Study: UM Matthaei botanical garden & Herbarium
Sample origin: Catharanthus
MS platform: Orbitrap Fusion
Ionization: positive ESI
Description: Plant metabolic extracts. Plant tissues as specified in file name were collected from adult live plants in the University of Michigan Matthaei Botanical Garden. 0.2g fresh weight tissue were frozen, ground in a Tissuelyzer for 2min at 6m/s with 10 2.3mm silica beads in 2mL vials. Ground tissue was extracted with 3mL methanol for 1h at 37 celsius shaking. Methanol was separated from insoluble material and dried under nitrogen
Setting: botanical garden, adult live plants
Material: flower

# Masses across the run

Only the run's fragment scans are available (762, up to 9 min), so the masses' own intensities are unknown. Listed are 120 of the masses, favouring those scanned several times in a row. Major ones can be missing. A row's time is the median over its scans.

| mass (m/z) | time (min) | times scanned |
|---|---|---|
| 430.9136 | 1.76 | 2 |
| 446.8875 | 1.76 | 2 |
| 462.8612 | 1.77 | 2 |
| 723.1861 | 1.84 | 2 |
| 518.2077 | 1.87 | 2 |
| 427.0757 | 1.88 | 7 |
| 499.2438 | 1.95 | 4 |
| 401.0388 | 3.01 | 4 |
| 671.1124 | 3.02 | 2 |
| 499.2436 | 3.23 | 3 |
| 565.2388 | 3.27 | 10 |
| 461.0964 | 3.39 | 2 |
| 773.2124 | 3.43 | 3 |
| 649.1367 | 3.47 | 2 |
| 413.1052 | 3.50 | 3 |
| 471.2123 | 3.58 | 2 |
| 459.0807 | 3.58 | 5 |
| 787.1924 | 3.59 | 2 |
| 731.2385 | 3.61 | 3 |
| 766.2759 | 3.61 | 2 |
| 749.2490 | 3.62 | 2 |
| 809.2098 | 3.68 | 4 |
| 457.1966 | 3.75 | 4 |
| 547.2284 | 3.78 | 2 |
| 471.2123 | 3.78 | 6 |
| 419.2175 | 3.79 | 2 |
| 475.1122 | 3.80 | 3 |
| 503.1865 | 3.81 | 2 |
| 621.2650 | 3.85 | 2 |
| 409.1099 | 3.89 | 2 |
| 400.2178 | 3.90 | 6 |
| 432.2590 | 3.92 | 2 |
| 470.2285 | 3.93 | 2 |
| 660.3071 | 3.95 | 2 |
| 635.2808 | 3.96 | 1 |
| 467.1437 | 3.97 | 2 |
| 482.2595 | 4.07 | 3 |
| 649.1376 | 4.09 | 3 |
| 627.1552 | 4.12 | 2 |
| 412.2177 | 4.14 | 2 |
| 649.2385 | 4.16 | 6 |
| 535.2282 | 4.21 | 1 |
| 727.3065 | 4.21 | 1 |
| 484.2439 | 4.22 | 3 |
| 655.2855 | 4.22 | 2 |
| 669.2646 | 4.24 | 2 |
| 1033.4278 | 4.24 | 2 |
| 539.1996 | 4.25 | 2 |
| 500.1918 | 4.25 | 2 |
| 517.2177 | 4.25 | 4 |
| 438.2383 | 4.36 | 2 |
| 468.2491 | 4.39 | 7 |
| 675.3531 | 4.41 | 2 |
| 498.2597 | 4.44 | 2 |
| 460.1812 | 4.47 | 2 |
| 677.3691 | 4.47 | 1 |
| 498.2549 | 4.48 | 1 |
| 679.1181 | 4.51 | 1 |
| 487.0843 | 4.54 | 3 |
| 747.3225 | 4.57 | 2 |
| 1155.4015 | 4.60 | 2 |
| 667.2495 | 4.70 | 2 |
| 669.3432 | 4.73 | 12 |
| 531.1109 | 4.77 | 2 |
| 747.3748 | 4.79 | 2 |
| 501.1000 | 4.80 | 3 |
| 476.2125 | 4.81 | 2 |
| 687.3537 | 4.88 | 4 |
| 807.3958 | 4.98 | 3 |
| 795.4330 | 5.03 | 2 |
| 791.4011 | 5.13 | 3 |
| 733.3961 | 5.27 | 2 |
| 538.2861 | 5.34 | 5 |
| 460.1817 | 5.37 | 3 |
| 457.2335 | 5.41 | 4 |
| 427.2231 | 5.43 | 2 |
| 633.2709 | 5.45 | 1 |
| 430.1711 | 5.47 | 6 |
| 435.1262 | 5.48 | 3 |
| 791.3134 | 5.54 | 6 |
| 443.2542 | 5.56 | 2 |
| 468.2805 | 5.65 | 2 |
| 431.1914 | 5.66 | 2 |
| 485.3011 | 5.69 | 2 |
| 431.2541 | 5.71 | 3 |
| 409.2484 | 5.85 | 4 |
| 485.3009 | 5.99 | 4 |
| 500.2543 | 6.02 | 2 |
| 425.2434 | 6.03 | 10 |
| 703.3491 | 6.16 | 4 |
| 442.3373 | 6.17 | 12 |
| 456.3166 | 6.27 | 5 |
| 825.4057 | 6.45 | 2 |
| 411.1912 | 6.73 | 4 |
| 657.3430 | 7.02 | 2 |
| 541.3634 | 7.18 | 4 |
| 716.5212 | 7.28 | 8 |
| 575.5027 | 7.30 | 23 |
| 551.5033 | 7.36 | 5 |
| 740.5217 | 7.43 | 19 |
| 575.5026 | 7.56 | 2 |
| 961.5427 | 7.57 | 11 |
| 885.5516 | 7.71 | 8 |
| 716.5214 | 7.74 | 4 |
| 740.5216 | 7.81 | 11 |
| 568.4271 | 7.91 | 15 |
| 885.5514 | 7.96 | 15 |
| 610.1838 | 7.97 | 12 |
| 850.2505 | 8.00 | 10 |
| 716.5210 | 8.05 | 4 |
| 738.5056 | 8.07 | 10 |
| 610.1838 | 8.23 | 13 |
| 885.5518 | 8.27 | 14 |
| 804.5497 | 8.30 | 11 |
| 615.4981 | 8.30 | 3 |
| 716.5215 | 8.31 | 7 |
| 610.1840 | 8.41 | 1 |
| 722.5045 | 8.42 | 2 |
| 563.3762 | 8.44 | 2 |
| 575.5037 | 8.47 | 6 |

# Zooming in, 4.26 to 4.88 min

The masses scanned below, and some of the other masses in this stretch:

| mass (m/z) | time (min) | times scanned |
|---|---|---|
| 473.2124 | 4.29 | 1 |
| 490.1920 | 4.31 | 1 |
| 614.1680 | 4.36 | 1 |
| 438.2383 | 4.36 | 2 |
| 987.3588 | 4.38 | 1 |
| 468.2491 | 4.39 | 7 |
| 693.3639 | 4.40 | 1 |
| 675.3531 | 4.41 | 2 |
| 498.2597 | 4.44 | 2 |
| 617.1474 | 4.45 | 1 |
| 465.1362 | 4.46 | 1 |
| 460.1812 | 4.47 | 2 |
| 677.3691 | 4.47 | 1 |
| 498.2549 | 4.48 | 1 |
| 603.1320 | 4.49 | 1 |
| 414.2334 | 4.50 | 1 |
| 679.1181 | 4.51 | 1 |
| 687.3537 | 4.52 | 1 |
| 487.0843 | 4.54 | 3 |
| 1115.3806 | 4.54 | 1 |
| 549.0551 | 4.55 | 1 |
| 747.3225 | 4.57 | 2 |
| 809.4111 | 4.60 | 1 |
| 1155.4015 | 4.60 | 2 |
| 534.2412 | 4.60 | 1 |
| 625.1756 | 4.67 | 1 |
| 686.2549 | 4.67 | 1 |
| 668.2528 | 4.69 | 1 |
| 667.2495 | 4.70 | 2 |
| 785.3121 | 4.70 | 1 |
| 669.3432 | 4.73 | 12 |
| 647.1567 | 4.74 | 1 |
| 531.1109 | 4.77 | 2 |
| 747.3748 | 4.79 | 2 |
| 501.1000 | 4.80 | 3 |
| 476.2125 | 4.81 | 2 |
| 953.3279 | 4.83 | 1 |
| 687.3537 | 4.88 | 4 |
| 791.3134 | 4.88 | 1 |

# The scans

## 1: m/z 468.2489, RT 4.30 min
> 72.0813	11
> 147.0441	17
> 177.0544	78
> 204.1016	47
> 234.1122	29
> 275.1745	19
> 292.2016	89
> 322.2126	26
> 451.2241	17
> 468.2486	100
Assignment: Ion formula C26H34N3O5+; adduct and structure open. Estimated probability 1.00.
Peaks: m/z 72.0813 C4H10N+; m/z 147.0441 C9H7O2+; m/z 177.0544 C10H9O3+; m/z 204.1016 C12H14NO2+; m/z 234.1122 C13H16NO3+; m/z 292.2016 C16H26N3O2+; m/z 322.2126 C17H28N3O3+; m/z 451.2241 C26H31N2O5+ (NH3 lost); m/z 468.2486 precursor

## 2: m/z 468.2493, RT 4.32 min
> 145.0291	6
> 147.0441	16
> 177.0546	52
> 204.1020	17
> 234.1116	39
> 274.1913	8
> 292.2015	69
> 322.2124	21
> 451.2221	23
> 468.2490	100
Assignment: Tentatively COc1cc(C=CC(=O)NCCCCNCCCNC(=O)C=Cc2ccc(O)cc2)ccc1O or a related isomer (C26H33N3O5, [M+H]+). Estimated probability 0.52.
Ranked candidates for C26H33N3O5 [M+H]+: COc1cc(C=CC(=O)NCCCCNCCCNC(=O)C=Cc2ccc(O)cc2)ccc1O, p=0.04; COc1cc(C=CC(=O)NCCCN(CCCCN)C(=O)C=Cc2ccc(O)cc2)ccc1O, p=0.04; COc1cc(C=CC(=O)NCCCNCCCCNC(=O)C=Cc2ccc(O)cc2)ccc1O, p=0.03; COc1cc(C=CC(=O)N(CCCCN)CCCNC(=O)C=Cc2ccc(O)cc2)ccc1O, p=0.03; none of these, p=0.86
Peaks: m/z 145.0291 C9H5O2+; m/z 147.0441 C9H7O2+; m/z 177.0546 C10H9O3+; m/z 204.1020 C12H14NO2+; m/z 274.1913 C16H24N3O+; m/z 292.2015 C16H26N3O2+; m/z 322.2124 C17H28N3O3+; m/z 451.2221 C26H31N2O5+ (NH3 lost); m/z 468.2490 precursor

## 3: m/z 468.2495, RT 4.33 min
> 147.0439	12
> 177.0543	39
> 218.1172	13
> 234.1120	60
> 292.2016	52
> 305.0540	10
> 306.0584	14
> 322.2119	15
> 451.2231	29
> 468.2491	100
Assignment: Tentatively COc1cc(C=CC(=O)NCCCCNCCCNC(=O)C=Cc2ccc(O)cc2)ccc1O or a related isomer (C26H33N3O5, [M+H]+). Estimated probability 0.52.
Ranked candidates for C26H33N3O5 [M+H]+: COc1cc(C=CC(=O)NCCCCNCCCNC(=O)C=Cc2ccc(O)cc2)ccc1O, p=0.04; COc1cc(C=CC(=O)NCCCN(CCCCN)C(=O)C=Cc2ccc(O)cc2)ccc1O, p=0.04; COc1cc(C=CC(=O)NCCCNCCCCNC(=O)C=Cc2ccc(O)cc2)ccc1O, p=0.03; COc1cc(C=CC(=O)N(CCCCN)CCCNC(=O)C=Cc2ccc(O)cc2)ccc1O, p=0.03; none of these, p=0.86
Peaks: m/z 147.0439 C9H7O2+; m/z 177.0543 C10H9O3+; m/z 218.1172 C13H16NO2+; m/z 234.1120 C13H16NO3+; m/z 292.2016 C16H26N3O2+; m/z 322.2119 C17H28N3O3+; m/z 451.2231 C26H31N2O5+ (NH3 lost); m/z 468.2491 precursor

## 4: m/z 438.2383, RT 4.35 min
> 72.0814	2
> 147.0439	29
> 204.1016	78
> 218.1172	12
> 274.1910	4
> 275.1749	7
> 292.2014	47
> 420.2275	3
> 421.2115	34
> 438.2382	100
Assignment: Ion formula C25H32N3O4+; adduct and structure open. Estimated probability 1.00.
Peaks: m/z 147.0439 C9H7O2+; m/z 204.1016 C12H14NO2+; m/z 218.1172 C13H16NO2+; m/z 274.1910 C16H24N3O+; m/z 275.1749 C16H23N2O2+; m/z 292.2014 C16H26N3O2+; m/z 421.2115 C25H29N2O4+ (NH3 lost); m/z 438.2382 precursor

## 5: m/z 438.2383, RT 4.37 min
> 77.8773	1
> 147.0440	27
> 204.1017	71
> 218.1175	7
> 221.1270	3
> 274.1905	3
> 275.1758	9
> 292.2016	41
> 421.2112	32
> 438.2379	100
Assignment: Likely Dicoumaroyl Spermidine, O=C(C=Cc1ccc(O)cc1)NCCCCNCCCNC(=O)C=Cc1ccc(O)cc1 (C25H31N3O4, [M+H]+). Estimated probability 0.75.
Ranked candidates for C25H31N3O4 [M+H]+: Dicoumaroyl Spermidine, O=C(C=Cc1ccc(O)cc1)NCCCCNCCCNC(=O)C=Cc1ccc(O)cc1, p=0.75; O=C1CC(c2ccc(O)cc2)NCCCN(C(=O)C=Cc2ccc(O)cc2)CCCCN1, p=0.07; none of these, p=0.18
Peaks: m/z 147.0440 C9H7O2+ coumaroyl acylium; m/z 204.1017 C12H14NO2+; m/z 218.1175 C13H16NO2+; m/z 275.1758 C16H23N2O2+; m/z 292.2016 C16H26N3O2+; m/z 438.2379 precursor

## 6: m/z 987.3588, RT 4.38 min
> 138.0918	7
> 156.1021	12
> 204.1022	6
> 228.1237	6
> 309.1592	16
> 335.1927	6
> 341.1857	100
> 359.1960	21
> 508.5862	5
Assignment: Small ions: 156.1021 C8H14NO2+, 138.0918 C8H12NO+. No formula scored well. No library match.

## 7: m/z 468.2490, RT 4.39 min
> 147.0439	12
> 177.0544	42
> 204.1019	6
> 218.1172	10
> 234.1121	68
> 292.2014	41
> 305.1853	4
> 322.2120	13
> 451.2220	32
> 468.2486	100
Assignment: Tentatively COc1cc(C=CC(=O)NCCCCNCCCNC(=O)C=Cc2ccc(O)cc2)ccc1O or a related isomer (C26H33N3O5, [M+H]+). Estimated probability 0.52.
Ranked candidates for C26H33N3O5 [M+H]+: COc1cc(C=CC(=O)NCCCCNCCCNC(=O)C=Cc2ccc(O)cc2)ccc1O, p=0.04; COc1cc(C=CC(=O)NCCCN(CCCCN)C(=O)C=Cc2ccc(O)cc2)ccc1O, p=0.04; COc1cc(C=CC(=O)NCCCNCCCCNC(=O)C=Cc2ccc(O)cc2)ccc1O, p=0.03; COc1cc(C=CC(=O)N(CCCCN)CCCNC(=O)C=Cc2ccc(O)cc2)ccc1O, p=0.03; none of these, p=0.86
Peaks: m/z 147.0439 C9H7O2+; m/z 177.0544 C10H9O3+; m/z 204.1019 C12H14NO2+; m/z 218.1172 C13H16NO2+; m/z 234.1121 C13H16NO3+; m/z 292.2014 C16H26N3O2+; m/z 305.1853 C17H25N2O3+; m/z 322.2120 C17H28N3O3+; m/z 451.2220 C26H31N2O5+ (NH3 lost); m/z 468.2486 precursor

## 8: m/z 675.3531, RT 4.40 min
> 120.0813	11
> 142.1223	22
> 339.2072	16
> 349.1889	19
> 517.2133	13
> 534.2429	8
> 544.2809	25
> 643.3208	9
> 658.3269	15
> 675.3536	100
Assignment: C41H47N4O5+; most likely C41H46N4O5 as [M+H]+. No structure assigned. Estimated probability 0.92.
Peaks: m/z 120.0813 C8H10N+; m/z 142.1223 C8H16NO+; m/z 339.2072 C21H27N2O2+; m/z 349.1889 C19H27NO5+•; m/z 517.2133 C33H29N2O4+; m/z 534.2429 C38H32NO2+; m/z 544.2809 C32H38N3O5+; m/z 658.3269 C41H44N3O5+ (NH3 lost); m/z 675.3536 precursor

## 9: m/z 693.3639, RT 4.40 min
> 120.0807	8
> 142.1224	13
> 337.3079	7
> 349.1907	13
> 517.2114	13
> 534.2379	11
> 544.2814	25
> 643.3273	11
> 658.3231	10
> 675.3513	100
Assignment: Best ion formula, uncertain: C41H49N4O6+.

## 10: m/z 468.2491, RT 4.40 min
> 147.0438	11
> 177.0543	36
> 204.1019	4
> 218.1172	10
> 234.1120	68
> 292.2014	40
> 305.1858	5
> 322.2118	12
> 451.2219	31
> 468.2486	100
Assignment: Ion formula C26H34N3O5+; adduct and structure open. Estimated probability 1.00.
Peaks: m/z 147.0438 C9H7O2+; m/z 177.0543 C10H9O3+; m/z 204.1019 C12H14NO2+; m/z 218.1172 C13H16NO2+; m/z 234.1120 C13H16NO3+; m/z 292.2014 C16H26N3O2+; m/z 305.1858 C17H25N2O3+; m/z 451.2219 C26H31N2O5+ (NH3 lost); m/z 468.2486 precursor

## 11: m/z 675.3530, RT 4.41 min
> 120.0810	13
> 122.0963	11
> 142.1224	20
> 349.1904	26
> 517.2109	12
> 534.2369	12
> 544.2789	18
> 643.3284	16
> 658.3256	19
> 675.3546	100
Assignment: Ion formula C41H47N4O5+; adduct and structure open. Estimated probability 0.99.
Peaks: m/z 120.0810 C8H10N+; m/z 122.0963 C8H12N+; m/z 142.1224 C8H16NO+; m/z 349.1904 C22H25N2O2+; m/z 643.3284 C40H43N4O4+ (CH4O lost); m/z 675.3546 precursor

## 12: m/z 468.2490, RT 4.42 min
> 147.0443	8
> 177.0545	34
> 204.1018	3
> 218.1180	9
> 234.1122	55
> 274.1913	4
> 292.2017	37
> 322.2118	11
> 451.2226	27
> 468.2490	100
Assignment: Tentatively COc1cc(C=CC(=O)NCCCCNCCCNC(=O)C=Cc2ccc(O)cc2)ccc1O or a related isomer (C26H33N3O5, [M+H]+). Estimated probability 0.52.
Ranked candidates for C26H33N3O5 [M+H]+: COc1cc(C=CC(=O)NCCCCNCCCNC(=O)C=Cc2ccc(O)cc2)ccc1O, p=0.04; COc1cc(C=CC(=O)NCCCN(CCCCN)C(=O)C=Cc2ccc(O)cc2)ccc1O, p=0.04; COc1cc(C=CC(=O)NCCCNCCCCNC(=O)C=Cc2ccc(O)cc2)ccc1O, p=0.03; COc1cc(C=CC(=O)N(CCCCN)CCCNC(=O)C=Cc2ccc(O)cc2)ccc1O, p=0.03; none of these, p=0.86
Peaks: m/z 147.0443 C9H7O2+; m/z 177.0545 C10H9O3+; m/z 204.1018 C12H14NO2+; m/z 218.1180 C13H16NO2+; m/z 234.1122 C13H16NO3+; m/z 274.1913 C16H24N3O+; m/z 292.2017 C16H26N3O2+; m/z 451.2226 C26H31N2O5+ (NH3 lost); m/z 468.2490 precursor

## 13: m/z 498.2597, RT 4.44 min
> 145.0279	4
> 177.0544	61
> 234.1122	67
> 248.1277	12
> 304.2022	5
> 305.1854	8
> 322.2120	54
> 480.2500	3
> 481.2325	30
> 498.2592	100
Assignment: Ion formula C27H36N3O6+; adduct and structure open. Estimated probability 1.00. Class: Phenols.
Peaks: m/z 145.0279 C9H5O2+; m/z 177.0544 C10H9O3+; m/z 234.1122 C13H16NO3+; m/z 248.1277 C14H18NO3+; m/z 304.2022 C17H26N3O2+; m/z 305.1854 C17H25N2O3+; m/z 322.2120 C17H28N3O3+; m/z 480.2500 C27H34N3O5+ (H2O lost); m/z 481.2325 C27H33N2O6+ (NH3 lost); m/z 498.2592 precursor

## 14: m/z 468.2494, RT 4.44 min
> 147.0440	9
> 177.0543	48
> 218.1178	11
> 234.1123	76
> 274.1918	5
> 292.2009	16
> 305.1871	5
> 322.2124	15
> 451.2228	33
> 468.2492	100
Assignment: Tentatively COc1cc(C=CC(=O)NCCCCNCCCNC(=O)C=Cc2ccc(O)cc2)ccc1O or a related isomer (C26H33N3O5, [M+H]+). Estimated probability 0.52.
Ranked candidates for C26H33N3O5 [M+H]+: COc1cc(C=CC(=O)NCCCCNCCCNC(=O)C=Cc2ccc(O)cc2)ccc1O, p=0.04; COc1cc(C=CC(=O)NCCCN(CCCCN)C(=O)C=Cc2ccc(O)cc2)ccc1O, p=0.04; COc1cc(C=CC(=O)NCCCNCCCCNC(=O)C=Cc2ccc(O)cc2)ccc1O, p=0.03; COc1cc(C=CC(=O)N(CCCCN)CCCNC(=O)C=Cc2ccc(O)cc2)ccc1O, p=0.03; none of these, p=0.86
Peaks: m/z 147.0440 C9H7O2+; m/z 177.0543 C10H9O3+; m/z 218.1178 C13H16NO2+; m/z 234.1123 C13H16NO3+; m/z 274.1918 C16H24N3O+; m/z 305.1871 C17H25N2O3+; m/z 322.2124 C17H28N3O3+; m/z 451.2228 C26H31N2O5+ (NH3 lost); m/z 468.2492 precursor

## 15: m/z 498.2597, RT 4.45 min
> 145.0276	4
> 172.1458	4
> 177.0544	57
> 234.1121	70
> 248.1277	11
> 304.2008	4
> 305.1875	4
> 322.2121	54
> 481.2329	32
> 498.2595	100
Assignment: Ion formula C27H36N3O6+; adduct and structure open. Estimated probability 1.00. Class: Phenols.
Peaks: m/z 177.0544 C10H9O3+; m/z 234.1121 C13H16NO3+; m/z 248.1277 C14H18NO3+; m/z 322.2121 C17H28N3O3+; m/z 481.2329 C27H33N2O6+ (NH3 lost); m/z 498.2595 precursor

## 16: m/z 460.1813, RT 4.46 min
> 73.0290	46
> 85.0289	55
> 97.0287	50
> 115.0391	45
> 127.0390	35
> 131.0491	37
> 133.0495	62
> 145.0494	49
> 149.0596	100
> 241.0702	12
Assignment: Level 3: related to the [M+NH4]+ ion of 2-(4-Methoxyphenyl)ethyl 6-O-alpha-L-arabinopyranosyl-beta-D-glucopyranoside, COc1ccc(CCOC2OC(COC3OCC(O)C(O)C3O)C(O)C(O)C2O)cc1, with -H4 (-4.0313 Da). So [M+NH4]+ of C20H26O11. The formula is firmer than the structure.
Peaks: m/z 73.0290 C3H5O2+; m/z 85.0289 C4H5O2+; m/z 97.0287 C5H5O2+; m/z 115.0391 C5H7O3+; m/z 127.0390 C6H7O3+; m/z 131.0491 C9H7O+; m/z 133.0495 C5H9O4+; m/z 145.0494 C6H9O4+; m/z 149.0596 C9H9O2+; m/z 241.0702 C11H13O6+

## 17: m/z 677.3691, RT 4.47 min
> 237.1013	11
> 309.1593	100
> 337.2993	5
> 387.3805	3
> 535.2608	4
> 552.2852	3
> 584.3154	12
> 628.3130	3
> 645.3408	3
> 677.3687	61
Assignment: Ion formula C41H49N4O5+; adduct and structure open. Estimated probability 0.96.
Peaks: m/z 309.1593 C19H21N2O2+; m/z 535.2608 C34H35N2O4+; m/z 584.3154 C40H42NO3+ (CH7N3O2 lost); m/z 677.3687 precursor

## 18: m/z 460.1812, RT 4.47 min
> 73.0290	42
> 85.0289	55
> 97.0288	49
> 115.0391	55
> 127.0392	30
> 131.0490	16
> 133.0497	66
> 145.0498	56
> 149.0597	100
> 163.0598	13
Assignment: Ion formula C20H30NO11+; adduct and structure open. Estimated probability 1.00.
Peaks: m/z 73.0290 C3H5O2+; m/z 85.0289 C4H5O2+; m/z 97.0288 C5H5O2+; m/z 115.0391 C5H7O3+; m/z 127.0392 C6H7O3+; m/z 131.0490 C9H7O+; m/z 133.0497 C5H9O4+; m/z 145.0498 C6H9O4+; m/z 149.0597 C9H9O2+; m/z 163.0598 C6H11O5+

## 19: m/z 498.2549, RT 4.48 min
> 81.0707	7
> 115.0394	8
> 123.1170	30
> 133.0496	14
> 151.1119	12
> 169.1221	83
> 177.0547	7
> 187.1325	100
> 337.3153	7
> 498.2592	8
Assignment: C21H40NO12+; most likely C21H36O12 as [M+NH4]+. No structure assigned. Estimated probability 0.97.
Peaks: m/z 81.0707 C6H9+; m/z 115.0394 C5H7O3+; m/z 123.1170 C9H15+; m/z 133.0496 C5H9O4+; m/z 151.1119 C10H15O+; m/z 169.1221 C10H17O2+; m/z 177.0547 C10H9O3+; m/z 187.1325 C10H19O3+; m/z 498.2592 precursor

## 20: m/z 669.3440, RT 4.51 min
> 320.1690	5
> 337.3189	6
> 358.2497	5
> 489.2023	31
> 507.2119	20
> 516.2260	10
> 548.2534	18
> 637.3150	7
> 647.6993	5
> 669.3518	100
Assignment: No formula scored well. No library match.

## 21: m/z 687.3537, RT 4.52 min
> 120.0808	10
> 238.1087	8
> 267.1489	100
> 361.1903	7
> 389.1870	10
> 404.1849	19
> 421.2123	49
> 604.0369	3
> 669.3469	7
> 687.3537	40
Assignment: C42H47N4O5+; most likely C42H46N4O5 as [M+H]+. No structure assigned. Estimated probability 0.79.
Peaks: m/z 120.0808 C8H10N+; m/z 267.1489 C17H19N2O+; m/z 361.1903 C23H25N2O2+; m/z 389.1870 C24H25N2O3+; m/z 421.2123 C25H29N2O4+; m/z 687.3537 precursor

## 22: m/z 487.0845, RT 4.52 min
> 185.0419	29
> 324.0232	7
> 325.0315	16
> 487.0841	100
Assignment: Tentatively Hyperoside, O=c1c(OC2OC(CO)C(O)C(O)C2O)c(-c2ccc(O)c(O)c2)oc2cc(O)cc(O)c12 or a related isomer (C21H20O12, [M+Na]+). Estimated probability 0.65.
Peaks: m/z 185.0419 C6H10NaO5+; m/z 325.0315 C15H10NaO7+; m/z 487.0841 precursor

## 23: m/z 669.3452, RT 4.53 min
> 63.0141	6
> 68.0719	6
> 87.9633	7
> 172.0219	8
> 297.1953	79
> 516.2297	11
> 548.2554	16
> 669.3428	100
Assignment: Best ion formula, uncertain: C42H45N4O4+. This scan alone may not settle the call.

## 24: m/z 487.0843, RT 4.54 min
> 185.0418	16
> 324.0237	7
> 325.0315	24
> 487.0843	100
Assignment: Tentatively Hyperoside, O=c1c(OC2OC(CO)C(O)C(O)C2O)c(-c2ccc(O)c(O)c2)oc2cc(O)cc(O)c12 or a related isomer (C21H20O12, [M+Na]+). Estimated probability 0.65. Class: Flavonoids.
Peaks: m/z 185.0418 C6H10NaO5+; m/z 324.0237 C15H9NaO7+•; m/z 325.0315 C15H10NaO7+; m/z 487.0843 precursor

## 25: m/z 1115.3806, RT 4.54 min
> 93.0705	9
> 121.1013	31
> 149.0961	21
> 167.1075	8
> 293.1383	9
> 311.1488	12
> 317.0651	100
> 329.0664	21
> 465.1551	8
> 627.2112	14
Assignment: C48H68NaO28+; most likely C24H34O14 as [2M+Na]+. No structure assigned. This ion alone may not settle the call. Estimated probability 0.72.
Peaks: m/z 93.0705 C7H9+; m/z 121.1013 C9H13+; m/z 149.0961 C10H13O+; m/z 167.1075 C10H15O2+; m/z 293.1383 C16H21O5+; m/z 311.1488 C16H23O6+; m/z 317.0651 C16H13O7+; m/z 329.0664 C17H13O7+; m/z 465.1551 C26H25O8+; m/z 627.2112 C23H40NaO18+

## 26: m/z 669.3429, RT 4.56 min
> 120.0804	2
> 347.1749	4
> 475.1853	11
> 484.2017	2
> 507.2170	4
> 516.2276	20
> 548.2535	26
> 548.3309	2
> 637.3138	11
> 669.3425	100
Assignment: C42H45N4O4+; most likely C42H44N4O4 as [M+H]+. No structure assigned. Estimated probability 0.71.
Ranked candidates for C42H44N4O4 [M+H]+: CCC12C=CCN3CCC4(C(=C(C(=O)OC)C1)Nc1ccc(C5CC67c8ccccc8NC68C=CC6(C=CCN5C67)CC8C(=O)OC)cc14)C32 (in silico), p=0.16; none of these, p=0.84
Peaks: m/z 120.0804 C8H10N+; m/z 347.1749 C22H23N2O2+; m/z 484.2017 C32H26N3O2+; m/z 507.2170 C34H27N4O+; m/z 516.2276 C33H30N3O3+; m/z 548.2535 C34H34N3O4+; m/z 548.3309 C41H42N+; m/z 669.3425 precursor

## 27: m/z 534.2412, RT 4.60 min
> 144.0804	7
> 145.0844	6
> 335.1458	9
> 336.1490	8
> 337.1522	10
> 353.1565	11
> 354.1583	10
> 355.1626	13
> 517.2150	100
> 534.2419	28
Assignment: Mass differences fit NH3 to 517.2150. Ranked ion formulas (unconfirmed): C24H37N3NaO9+, score 0.86; C27H34F2N3O6+, score 0.14. Top candidate: [M+Na]+ of C24H37N3O9. Assuming C24H37N3NaO9+: peaks explained: 517.2150 C24H34N2NaO9+, 355.1626 C18H24N2NaO4+, 337.1522 C18H22N2NaO3+, 335.1458 C13H23N2O8+, 144.0804 C10H10N+. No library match.

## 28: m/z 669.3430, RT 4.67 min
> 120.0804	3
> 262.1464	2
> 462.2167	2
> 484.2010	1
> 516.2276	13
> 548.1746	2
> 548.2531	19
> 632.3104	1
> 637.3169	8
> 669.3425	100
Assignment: C42H45N4O4+; most likely C42H44N4O4 as [M+H]+. No structure assigned. Estimated probability 0.71.
Ranked candidates for C42H44N4O4 [M+H]+: CCC12C=CCN3CCC4(C(=C(C(=O)OC)C1)Nc1ccc(C5CC67c8ccccc8NC68C=CC6(C=CCN5C67)CC8C(=O)OC)cc14)C32 (in silico), p=0.16; none of these, p=0.84
Peaks: m/z 120.0804 C8H10N+; m/z 262.1464 C18H18N2+•; m/z 462.2167 C30H28N3O2+; m/z 484.2010 C32H26N3O2+; m/z 516.2276 C33H30N3O3+; m/z 637.3169 C41H41N4O3+ (CH4O lost); m/z 669.3425 precursor

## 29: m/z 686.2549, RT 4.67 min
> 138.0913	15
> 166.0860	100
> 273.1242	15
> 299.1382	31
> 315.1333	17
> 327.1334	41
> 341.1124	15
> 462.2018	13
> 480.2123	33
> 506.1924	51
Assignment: Mass differences fit C6H12O6 to 506.1924. Small ions: 138.0913 C8H12NO+. No formula scored well. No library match.

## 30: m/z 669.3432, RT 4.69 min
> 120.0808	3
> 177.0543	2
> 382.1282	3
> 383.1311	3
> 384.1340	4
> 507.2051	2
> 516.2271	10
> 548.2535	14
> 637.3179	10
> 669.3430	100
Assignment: Best ion formula, uncertain: C42H45N4O4+. This scan alone may not settle the call. Estimated probability 0.72.
Ranked candidates for C42H44N4O4 [M+H]+: CCC12C=CCN3CCC4(C(=C(C(=O)OC)C1)Nc1ccc(C5CC67c8ccccc8NC68C=CC6(C=CCN5C67)CC8C(=O)OC)cc14)C32 (in silico), p=0.10; none of these, p=0.90
Peaks: m/z 120.0808 C8H10N+; m/z 177.0543 C10H9O3+; m/z 383.1311 C28H17NO+•; m/z 384.1340 C23H18N3O3+; m/z 516.2271 C33H30N3O3+; m/z 548.2535 C34H34N3O4+; m/z 637.3179 C41H41N4O3+ (CH4O lost); m/z 669.3430 precursor

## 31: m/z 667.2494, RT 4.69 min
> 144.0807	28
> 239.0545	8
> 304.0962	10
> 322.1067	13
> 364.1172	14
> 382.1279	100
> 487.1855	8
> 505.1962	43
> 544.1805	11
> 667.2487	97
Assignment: Best ion formula, uncertain: C34H39N2O12+. Estimated probability 0.68.
Peaks: m/z 144.0807 C10H10N+; m/z 239.0545 C11H11O6+; m/z 304.0962 C19H14NO3+; m/z 322.1067 C19H16NO4+; m/z 364.1172 C21H18NO5+; m/z 382.1279 C21H20NO6+; m/z 487.1855 C28H27N2O6+; m/z 505.1962 C28H29N2O7+; m/z 544.1805 C27H30NO11+; m/z 667.2487 precursor

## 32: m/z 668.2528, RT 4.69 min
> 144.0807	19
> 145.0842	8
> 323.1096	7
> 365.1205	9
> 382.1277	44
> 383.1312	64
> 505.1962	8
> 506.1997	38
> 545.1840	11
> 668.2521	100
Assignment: Best ion formula, uncertain: C29H43NNaO15+. This ion alone may not settle the call. Estimated probability 0.53.
Peaks: m/z 144.0807 C10H10N+; m/z 323.1096 C14H20NaO7+; m/z 365.1205 C16H22NaO8+; m/z 383.1312 C16H24NaO9+; m/z 506.1997 C23H33NNaO10+; m/z 545.1840 C22H34NaO14+; m/z 668.2521 precursor

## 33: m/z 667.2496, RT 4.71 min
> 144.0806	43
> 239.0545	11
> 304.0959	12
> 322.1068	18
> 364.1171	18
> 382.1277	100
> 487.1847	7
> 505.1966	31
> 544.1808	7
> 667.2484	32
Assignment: Best ion formula, uncertain: C34H39N2O12+. Estimated probability 0.68.
Peaks: m/z 144.0806 C10H10N+; m/z 239.0545 C11H11O6+; m/z 322.1068 C19H16NO4+; m/z 382.1277 C21H20NO6+; m/z 505.1966 C28H29N2O7+; m/z 544.1808 C27H30NO11+; m/z 667.2484 precursor

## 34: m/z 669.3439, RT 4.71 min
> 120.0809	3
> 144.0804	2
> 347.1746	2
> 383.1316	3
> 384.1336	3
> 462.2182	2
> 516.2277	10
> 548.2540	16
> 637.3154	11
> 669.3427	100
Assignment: Best ion formula, uncertain: C42H45N4O4+. This scan alone may not settle the call. Estimated probability 0.72.
Ranked candidates for C42H44N4O4 [M+H]+: CCC12C=CCN3CCC4(C(=C(C(=O)OC)C1)Nc1ccc(C5CC67c8ccccc8NC68C=CC6(C=CCN5C67)CC8C(=O)OC)cc14)C32 (in silico), p=0.10; none of these, p=0.90
Peaks: m/z 120.0809 C8H10N+; m/z 144.0804 C10H10N+; m/z 383.1316 C28H17NO+•; m/z 384.1336 C23H18N3O3+; m/z 462.2182 C30H28N3O2+; m/z 516.2277 C33H30N3O3+; m/z 548.2540 C34H34N3O4+; m/z 669.3427 precursor

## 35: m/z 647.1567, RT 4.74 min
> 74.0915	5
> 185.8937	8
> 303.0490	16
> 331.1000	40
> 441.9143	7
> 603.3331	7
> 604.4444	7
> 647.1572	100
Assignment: Best ion formula, uncertain: C28H32NaO16+. This scan alone may not settle the call.

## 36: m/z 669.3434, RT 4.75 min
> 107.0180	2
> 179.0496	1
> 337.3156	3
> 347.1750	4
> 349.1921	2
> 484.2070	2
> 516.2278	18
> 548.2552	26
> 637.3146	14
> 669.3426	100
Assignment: C42H45N4O4+; most likely C42H44N4O4 as [M+H]+. No structure assigned. Estimated probability 0.71.
Ranked candidates for C42H44N4O4 [M+H]+: CCC12C=CCN3CCC4(C(=C(C(=O)OC)C1)Nc1ccc(C5CC67c8ccccc8NC68C=CC6(C=CCN5C67)CC8C(=O)OC)cc14)C32 (in silico), p=0.16; none of these, p=0.84
Peaks: m/z 179.0496 C13H7O+; m/z 347.1750 C22H23N2O2+; m/z 349.1921 C22H25N2O2+; m/z 516.2278 C33H30N3O3+; m/z 548.2552 C34H34N3O4+; m/z 669.3426 precursor

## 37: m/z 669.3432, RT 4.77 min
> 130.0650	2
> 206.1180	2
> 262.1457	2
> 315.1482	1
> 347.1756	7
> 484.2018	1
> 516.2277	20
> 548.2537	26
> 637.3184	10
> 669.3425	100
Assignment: C42H45N4O4+; most likely C42H44N4O4 as [M+H]+. No structure assigned. Estimated probability 0.73.
Ranked candidates for C42H44N4O4 [M+H]+: CCC12C=CCN3CCC4(C(=C(C(=O)OC)C1)Nc1ccc(C5CC67c8ccccc8NC68C=CC6(C=CCN5C67)CC8C(=O)OC)cc14)C32 (in silico), p=0.16; none of these, p=0.84
Peaks: m/z 130.0650 C9H8N+; m/z 206.1180 C12H16NO2+; m/z 347.1756 C22H23N2O2+; m/z 484.2018 C32H26N3O2+; m/z 516.2277 C33H30N3O3+; m/z 548.2537 C34H34N3O4+; m/z 637.3184 C41H41N4O3+ (CH4O lost); m/z 669.3425 precursor

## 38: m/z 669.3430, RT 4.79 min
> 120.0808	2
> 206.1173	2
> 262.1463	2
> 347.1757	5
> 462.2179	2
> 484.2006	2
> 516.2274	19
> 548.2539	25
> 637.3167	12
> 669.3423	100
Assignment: C42H45N4O4+; most likely C42H44N4O4 as [M+H]+. No structure assigned. Estimated probability 0.73.
Ranked candidates for C42H44N4O4 [M+H]+: CCC12C=CCN3CCC4(C(=C(C(=O)OC)C1)Nc1ccc(C5CC67c8ccccc8NC68C=CC6(C=CCN5C67)CC8C(=O)OC)cc14)C32 (in silico), p=0.16; none of these, p=0.84
Peaks: m/z 120.0808 C8H10N+; m/z 206.1173 C12H16NO2+; m/z 347.1757 C22H23N2O2+; m/z 462.2179 C30H28N3O2+; m/z 516.2274 C33H30N3O3+; m/z 548.2539 C34H34N3O4+; m/z 637.3167 C41H41N4O3+ (CH4O lost); m/z 669.3423 precursor

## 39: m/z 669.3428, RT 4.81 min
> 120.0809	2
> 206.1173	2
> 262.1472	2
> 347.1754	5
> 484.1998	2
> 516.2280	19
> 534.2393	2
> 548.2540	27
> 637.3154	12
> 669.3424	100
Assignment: C42H45N4O4+; most likely C42H44N4O4 as [M+H]+. No structure assigned. Estimated probability 0.72.
Ranked candidates for C42H44N4O4 [M+H]+: CCC12C=CCN3CCC4(C(=C(C(=O)OC)C1)Nc1ccc(C5CC67c8ccccc8NC68C=CC6(C=CCN5C67)CC8C(=O)OC)cc14)C32 (in silico), p=0.16; none of these, p=0.84
Peaks: m/z 120.0809 C8H10N+; m/z 206.1173 C12H16NO2+; m/z 347.1754 C22H23N2O2+; m/z 516.2280 C33H30N3O3+; m/z 534.2393 C33H32N3O4+; m/z 548.2540 C34H34N3O4+; m/z 669.3424 precursor

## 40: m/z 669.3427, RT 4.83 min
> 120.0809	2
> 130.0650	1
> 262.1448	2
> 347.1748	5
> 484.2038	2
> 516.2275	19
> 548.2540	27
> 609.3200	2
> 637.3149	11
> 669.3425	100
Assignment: C42H45N4O4+; most likely C42H44N4O4 as [M+H]+. No structure assigned. Estimated probability 0.73.
Ranked candidates for C42H44N4O4 [M+H]+: CCC12C=CCN3CCC4(C(=C(C(=O)OC)C1)Nc1ccc(C5CC67c8ccccc8NC68C=CC6(C=CCN5C67)CC8C(=O)OC)cc14)C32 (in silico), p=0.16; none of these, p=0.84
Peaks: m/z 120.0809 C8H10N+; m/z 130.0650 C9H8N+; m/z 262.1448 C15H20NO3+; m/z 347.1748 C22H23N2O2+; m/z 516.2275 C33H30N3O3+; m/z 548.2540 C34H34N3O4+; m/z 669.3425 precursor

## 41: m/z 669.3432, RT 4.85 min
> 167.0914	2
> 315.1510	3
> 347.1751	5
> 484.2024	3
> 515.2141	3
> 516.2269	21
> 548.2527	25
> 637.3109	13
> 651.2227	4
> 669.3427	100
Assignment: C42H45N4O4+; most likely C42H44N4O4 as [M+H]+. No structure assigned.

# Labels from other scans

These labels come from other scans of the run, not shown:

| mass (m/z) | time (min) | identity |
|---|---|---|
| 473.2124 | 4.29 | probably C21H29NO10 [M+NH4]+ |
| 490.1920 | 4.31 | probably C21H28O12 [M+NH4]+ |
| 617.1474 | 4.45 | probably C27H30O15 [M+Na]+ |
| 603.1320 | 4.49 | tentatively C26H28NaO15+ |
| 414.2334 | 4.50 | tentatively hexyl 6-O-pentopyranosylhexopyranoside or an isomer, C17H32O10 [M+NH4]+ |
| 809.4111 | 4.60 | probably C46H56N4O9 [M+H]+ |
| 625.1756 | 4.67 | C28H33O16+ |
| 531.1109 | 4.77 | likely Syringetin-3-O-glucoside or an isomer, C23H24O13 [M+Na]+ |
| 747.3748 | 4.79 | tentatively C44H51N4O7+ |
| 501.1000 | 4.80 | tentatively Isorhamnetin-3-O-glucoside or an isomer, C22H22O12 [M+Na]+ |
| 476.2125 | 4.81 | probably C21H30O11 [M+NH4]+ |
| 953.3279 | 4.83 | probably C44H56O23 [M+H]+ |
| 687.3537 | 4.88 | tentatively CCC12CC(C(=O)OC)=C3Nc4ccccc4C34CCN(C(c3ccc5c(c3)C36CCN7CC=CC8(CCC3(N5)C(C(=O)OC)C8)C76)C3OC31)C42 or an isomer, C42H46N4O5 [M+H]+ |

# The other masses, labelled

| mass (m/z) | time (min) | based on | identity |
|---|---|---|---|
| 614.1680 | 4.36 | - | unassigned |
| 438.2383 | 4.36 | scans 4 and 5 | likely Dicoumaroyl Spermidine, C25H31N3O4 [M+H]+ |
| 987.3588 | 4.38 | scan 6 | unassigned |
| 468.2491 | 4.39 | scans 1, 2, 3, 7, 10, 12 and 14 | tentatively COc1cc(C=CC(=O)NCCCCNCCCNC(=O)C=Cc2ccc(O)cc2)ccc1O or an isomer, C26H33N3O5 [M+H]+ |
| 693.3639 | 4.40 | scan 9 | tentatively C41H49N4O6+ |
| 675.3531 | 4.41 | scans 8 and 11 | probably C41H46N4O5 [M+H]+ |
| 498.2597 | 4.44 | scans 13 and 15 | C27H36N3O6+ |
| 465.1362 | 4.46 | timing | probably [M+Na]+ of the molecule that gives 460.1812 (C20H26O11) |
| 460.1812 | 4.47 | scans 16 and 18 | probably C20H26O11 [M+NH4]+ |
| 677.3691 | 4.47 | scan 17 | C41H49N4O5+ |
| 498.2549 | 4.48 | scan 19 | probably C21H36O12 [M+NH4]+ |
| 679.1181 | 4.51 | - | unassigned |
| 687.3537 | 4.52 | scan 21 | probably C42H46N4O5 [M+H]+ |
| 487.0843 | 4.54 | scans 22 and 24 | tentatively Hyperoside or an isomer, C21H20O12 [M+Na]+ |
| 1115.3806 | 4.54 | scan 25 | probably C24H34O14 [2M+Na]+ |
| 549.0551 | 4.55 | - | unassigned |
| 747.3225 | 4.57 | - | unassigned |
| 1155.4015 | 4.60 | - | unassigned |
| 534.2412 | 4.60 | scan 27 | unassigned |
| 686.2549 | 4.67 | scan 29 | unassigned |
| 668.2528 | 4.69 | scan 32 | tentatively C29H43NNaO15+ |
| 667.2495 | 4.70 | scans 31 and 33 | tentatively C34H39N2O12+ |
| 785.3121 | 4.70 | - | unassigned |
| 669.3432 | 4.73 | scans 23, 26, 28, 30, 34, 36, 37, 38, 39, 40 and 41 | probably C42H44N4O4 [M+H]+ |
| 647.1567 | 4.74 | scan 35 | tentatively C28H32NaO16+ |
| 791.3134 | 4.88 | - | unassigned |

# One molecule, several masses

- At 4.47 min, 2 masses probably come from one molecule, C20H26O11: 460.1812 [M+NH4]+ and 465.1362 [M+Na]+.